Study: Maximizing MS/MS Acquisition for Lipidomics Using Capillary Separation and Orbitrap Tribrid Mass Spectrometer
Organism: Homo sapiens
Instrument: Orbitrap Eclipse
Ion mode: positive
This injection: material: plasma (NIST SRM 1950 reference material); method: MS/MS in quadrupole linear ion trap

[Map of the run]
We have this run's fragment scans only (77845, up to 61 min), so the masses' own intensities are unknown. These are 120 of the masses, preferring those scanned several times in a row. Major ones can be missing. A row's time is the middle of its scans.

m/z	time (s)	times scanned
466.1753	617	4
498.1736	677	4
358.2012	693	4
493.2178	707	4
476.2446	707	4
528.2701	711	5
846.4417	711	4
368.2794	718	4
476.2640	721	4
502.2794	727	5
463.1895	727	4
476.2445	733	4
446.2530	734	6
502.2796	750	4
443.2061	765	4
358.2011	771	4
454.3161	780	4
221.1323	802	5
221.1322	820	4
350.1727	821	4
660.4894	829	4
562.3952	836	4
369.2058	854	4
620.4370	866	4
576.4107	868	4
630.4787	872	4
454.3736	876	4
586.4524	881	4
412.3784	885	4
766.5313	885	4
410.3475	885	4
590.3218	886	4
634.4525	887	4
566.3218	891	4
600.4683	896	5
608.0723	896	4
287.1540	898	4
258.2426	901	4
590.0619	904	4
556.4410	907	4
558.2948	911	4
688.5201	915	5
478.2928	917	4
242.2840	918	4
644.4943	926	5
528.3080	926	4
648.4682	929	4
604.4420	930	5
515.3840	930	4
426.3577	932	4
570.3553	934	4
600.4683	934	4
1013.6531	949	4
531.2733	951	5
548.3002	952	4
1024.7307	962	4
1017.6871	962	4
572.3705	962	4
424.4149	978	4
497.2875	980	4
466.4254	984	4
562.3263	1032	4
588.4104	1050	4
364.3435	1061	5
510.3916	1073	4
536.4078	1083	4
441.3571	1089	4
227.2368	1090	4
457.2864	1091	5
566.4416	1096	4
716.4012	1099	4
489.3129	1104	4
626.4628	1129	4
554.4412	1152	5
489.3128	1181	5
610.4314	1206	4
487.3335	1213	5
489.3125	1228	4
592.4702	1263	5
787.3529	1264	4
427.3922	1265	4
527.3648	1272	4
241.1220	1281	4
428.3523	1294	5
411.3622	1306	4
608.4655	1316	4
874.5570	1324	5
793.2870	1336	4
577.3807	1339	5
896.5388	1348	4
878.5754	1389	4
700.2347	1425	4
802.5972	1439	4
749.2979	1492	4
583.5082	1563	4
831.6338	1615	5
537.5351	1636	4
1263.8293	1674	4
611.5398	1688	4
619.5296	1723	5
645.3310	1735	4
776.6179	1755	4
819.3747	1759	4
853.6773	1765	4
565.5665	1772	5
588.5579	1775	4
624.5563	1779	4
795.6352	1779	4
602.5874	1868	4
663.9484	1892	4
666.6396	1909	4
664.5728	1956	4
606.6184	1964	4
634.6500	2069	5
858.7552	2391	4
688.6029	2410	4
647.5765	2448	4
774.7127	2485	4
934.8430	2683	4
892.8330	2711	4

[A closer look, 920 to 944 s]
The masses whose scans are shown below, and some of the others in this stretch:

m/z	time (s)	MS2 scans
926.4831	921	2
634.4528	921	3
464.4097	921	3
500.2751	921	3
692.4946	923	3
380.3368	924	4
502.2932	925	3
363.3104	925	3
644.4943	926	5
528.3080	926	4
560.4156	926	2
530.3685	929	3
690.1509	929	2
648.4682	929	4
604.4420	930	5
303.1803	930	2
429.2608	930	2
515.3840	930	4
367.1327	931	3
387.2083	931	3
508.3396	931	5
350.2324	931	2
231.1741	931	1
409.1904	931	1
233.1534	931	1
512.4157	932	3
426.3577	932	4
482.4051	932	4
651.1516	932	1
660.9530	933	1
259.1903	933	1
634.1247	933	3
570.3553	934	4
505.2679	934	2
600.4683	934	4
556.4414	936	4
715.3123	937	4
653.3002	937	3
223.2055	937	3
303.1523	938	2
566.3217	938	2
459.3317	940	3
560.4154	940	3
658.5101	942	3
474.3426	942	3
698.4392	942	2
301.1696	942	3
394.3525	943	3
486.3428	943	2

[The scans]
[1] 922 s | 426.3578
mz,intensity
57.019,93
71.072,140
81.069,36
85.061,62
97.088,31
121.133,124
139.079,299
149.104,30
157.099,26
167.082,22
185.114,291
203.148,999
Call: Composition C25H48NO4+; not identified further. This scan alone may not settle the call. Much of the strong signal is not assigned to this ion.

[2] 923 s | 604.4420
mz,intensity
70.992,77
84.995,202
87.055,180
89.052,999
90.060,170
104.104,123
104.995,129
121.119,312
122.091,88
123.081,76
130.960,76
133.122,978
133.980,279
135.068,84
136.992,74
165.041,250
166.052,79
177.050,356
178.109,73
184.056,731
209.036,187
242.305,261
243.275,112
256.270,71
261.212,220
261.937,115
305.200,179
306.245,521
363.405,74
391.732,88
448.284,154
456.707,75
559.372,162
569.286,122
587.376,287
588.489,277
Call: Composition C32H62NO9+; not identified further. This scan alone may not settle the call. Much of the strong signal is not assigned to this ion.

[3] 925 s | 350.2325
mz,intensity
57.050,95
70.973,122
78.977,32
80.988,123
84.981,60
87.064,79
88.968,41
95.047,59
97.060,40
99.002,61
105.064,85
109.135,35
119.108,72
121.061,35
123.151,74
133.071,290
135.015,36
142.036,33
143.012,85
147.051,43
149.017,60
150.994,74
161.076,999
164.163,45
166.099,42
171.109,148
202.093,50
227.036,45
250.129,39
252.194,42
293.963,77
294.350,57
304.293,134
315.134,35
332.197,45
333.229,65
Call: Tentative composition C20H32NO4+. This scan alone may not settle the call. Much of the strong signal is not assigned to this ion.

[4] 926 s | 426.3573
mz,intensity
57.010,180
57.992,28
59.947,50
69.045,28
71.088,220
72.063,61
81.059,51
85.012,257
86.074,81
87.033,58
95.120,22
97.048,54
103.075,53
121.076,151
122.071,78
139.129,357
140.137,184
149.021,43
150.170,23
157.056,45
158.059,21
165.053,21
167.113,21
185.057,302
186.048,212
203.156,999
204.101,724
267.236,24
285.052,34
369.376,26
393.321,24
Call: Tentative composition C25H48NO4+. This scan alone may not settle the call. Much of the strong signal is not assigned to this ion.

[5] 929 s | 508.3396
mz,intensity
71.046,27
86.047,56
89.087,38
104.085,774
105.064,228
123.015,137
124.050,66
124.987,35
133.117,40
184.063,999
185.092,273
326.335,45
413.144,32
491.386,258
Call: Composition C25H51NO7P+; not identified further. This scan alone may not settle the call.

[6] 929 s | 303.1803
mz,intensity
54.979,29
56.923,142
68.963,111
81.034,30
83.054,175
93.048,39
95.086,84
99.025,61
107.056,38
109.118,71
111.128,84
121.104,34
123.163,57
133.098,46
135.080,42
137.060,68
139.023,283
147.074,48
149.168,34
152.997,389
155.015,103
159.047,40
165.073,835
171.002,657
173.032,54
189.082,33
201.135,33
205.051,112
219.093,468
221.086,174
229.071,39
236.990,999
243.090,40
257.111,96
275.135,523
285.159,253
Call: Tentative composition C15H27O6+. Another ion of the same compound would help confirm this. Much of the strong signal is not assigned to this ion.

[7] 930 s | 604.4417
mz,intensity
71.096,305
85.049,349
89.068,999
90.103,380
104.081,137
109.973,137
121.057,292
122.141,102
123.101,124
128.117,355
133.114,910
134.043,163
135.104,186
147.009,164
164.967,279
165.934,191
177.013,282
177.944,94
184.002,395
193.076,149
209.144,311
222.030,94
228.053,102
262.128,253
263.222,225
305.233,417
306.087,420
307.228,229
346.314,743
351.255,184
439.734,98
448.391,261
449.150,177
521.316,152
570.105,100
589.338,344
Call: Tentative composition C32H62NO9+. This scan alone may not settle the call.

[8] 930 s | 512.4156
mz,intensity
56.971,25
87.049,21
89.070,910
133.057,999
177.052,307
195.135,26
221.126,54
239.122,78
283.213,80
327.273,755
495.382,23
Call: Composition C26H58NO8+; not identified further. This scan alone may not settle the call.

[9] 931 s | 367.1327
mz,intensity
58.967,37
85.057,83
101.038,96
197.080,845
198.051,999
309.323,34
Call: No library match. Candidate ion formulas, none certain: C17H23N2O5S+, score 0.10.

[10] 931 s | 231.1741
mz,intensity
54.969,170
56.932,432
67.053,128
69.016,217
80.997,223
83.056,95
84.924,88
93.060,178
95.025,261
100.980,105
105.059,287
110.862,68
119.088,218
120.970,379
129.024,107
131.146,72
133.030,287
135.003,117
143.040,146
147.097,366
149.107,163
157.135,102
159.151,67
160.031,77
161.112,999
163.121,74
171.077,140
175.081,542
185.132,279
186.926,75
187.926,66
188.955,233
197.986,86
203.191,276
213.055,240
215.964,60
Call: Tentative composition C16H23O+. This spectrum alone may not be enough to confirm it.

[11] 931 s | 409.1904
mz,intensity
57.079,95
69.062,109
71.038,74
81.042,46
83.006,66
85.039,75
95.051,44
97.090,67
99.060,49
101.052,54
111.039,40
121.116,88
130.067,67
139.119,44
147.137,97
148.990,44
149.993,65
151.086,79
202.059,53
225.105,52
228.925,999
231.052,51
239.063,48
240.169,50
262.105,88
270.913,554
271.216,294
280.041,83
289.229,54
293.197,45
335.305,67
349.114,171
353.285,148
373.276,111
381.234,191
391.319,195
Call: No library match. No confident formula.

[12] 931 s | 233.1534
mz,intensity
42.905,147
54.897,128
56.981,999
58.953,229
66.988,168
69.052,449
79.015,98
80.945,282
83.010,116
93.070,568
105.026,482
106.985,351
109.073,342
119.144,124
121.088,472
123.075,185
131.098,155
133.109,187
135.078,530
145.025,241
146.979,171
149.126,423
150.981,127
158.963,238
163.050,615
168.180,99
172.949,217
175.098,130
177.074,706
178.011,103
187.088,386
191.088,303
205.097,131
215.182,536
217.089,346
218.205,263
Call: Tentative composition C15H21O2+. Possibly formed in the source.

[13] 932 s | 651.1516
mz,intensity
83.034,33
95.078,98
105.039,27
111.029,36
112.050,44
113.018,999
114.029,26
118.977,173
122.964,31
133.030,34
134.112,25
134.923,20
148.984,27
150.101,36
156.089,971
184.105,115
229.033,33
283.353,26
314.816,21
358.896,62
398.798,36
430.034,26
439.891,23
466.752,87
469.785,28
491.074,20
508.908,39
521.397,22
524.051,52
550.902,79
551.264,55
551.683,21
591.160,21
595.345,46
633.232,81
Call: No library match. No confident formula.

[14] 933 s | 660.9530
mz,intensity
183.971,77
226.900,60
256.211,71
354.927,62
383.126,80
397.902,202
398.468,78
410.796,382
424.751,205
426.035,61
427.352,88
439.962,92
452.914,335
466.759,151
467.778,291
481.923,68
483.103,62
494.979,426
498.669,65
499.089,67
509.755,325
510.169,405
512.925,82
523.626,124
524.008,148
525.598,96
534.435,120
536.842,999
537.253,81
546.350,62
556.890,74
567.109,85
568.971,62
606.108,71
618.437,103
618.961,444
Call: Reads as inorganic or metal-containing ion. Estimated probability 0.65.

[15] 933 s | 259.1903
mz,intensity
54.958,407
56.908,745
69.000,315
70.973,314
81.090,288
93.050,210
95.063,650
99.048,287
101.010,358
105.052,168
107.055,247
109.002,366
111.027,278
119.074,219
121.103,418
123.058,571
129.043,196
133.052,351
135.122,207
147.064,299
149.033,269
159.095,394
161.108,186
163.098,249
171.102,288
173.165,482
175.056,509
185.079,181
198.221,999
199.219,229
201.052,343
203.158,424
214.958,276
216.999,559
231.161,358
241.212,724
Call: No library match. No confident formula.

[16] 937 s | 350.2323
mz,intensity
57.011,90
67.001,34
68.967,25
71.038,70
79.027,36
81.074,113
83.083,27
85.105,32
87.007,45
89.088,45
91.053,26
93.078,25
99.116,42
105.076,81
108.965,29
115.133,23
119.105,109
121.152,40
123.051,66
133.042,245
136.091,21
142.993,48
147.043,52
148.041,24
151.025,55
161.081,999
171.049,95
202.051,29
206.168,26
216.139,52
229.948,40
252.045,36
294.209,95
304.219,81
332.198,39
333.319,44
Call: Tentative composition C20H32NO4+. Estimated probability 0.85.
Assigned peaks:
- 87.007 C3H3O3+
- 99.116 C7H15+
- 147.043 C9H7O2+
- 161.081 C7H13O4+

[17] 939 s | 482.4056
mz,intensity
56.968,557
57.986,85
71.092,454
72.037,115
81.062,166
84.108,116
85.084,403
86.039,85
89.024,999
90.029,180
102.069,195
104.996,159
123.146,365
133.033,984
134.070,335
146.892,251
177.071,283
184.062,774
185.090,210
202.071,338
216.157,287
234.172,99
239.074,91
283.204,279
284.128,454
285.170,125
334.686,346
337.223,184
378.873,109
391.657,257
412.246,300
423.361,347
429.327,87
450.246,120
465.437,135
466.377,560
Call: Composition C25H56NO7+; not identified further. This scan alone may not settle the call. Much of the strong signal is not assigned to this ion.

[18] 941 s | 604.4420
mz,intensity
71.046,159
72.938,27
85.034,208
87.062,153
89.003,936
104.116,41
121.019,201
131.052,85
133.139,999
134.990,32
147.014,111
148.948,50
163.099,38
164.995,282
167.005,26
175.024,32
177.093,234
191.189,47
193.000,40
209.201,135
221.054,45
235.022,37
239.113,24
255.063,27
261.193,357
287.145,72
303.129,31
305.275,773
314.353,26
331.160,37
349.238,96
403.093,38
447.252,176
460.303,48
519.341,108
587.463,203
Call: Composition C32H62NO9+; not identified further. This scan alone may not settle the call. Much of the strong signal is not assigned to this ion.

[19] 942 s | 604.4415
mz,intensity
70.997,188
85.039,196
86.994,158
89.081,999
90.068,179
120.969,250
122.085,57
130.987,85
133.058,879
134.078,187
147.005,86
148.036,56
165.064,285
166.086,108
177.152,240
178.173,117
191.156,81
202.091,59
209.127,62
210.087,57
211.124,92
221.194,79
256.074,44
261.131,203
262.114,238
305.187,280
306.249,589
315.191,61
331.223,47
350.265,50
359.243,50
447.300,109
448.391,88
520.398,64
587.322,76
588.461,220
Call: Composition C32H62NO9+; not identified further. This scan alone may not settle the call.

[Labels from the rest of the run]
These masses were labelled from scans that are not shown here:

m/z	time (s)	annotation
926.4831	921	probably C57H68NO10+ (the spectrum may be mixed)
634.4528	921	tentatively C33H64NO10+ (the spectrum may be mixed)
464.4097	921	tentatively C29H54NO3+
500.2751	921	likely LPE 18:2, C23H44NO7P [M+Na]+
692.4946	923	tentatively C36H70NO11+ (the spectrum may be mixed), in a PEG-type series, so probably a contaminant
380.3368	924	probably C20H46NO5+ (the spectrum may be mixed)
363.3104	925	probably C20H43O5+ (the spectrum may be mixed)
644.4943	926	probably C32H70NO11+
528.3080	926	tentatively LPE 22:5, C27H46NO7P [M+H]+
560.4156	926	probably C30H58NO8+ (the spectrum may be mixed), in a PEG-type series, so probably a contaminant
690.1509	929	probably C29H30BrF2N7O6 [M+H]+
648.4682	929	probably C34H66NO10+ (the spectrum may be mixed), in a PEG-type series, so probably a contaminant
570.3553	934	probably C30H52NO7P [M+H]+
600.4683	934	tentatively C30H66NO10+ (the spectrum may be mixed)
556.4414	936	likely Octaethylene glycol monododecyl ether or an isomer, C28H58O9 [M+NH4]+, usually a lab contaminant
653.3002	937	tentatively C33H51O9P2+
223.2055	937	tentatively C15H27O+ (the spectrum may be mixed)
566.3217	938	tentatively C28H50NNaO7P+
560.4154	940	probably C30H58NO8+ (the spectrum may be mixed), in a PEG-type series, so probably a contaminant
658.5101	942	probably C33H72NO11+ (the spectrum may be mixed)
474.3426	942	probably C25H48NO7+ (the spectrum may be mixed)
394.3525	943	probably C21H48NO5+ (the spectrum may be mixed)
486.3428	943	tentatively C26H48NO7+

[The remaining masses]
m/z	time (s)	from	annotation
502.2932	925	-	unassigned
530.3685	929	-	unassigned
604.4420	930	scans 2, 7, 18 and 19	probably C32H62NO9+ (the spectrum may be mixed), in a PEG-type series, so probably a contaminant
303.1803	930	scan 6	tentatively C15H27O6+ (the spectrum may be mixed)
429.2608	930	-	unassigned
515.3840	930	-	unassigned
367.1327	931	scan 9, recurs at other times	unassigned (perhaps background, or a peak's tail)
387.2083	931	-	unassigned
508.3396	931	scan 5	probably C25H51NO7P+
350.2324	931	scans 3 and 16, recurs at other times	tentatively C20H32NO4+ (the spectrum may be mixed) (perhaps background, or a peak's tail)
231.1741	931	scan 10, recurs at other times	tentatively C16H23O+ (perhaps background, or a peak's tail)
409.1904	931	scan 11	unassigned
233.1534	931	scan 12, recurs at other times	tentatively C15H21O2+ (perhaps background, or a peak's tail)
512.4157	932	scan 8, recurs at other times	probably C26H58NO8+ (perhaps background, or a peak's tail)
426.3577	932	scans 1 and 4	probably C25H48NO4+ (the spectrum may be mixed)
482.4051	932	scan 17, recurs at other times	probably C25H56NO7+ (the spectrum may be mixed) (perhaps background, or a peak's tail)
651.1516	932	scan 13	unassigned
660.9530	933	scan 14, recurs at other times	probably an inorganic or metal-containing ion (perhaps background, or a peak's tail)
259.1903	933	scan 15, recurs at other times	unassigned (perhaps background, or a peak's tail)
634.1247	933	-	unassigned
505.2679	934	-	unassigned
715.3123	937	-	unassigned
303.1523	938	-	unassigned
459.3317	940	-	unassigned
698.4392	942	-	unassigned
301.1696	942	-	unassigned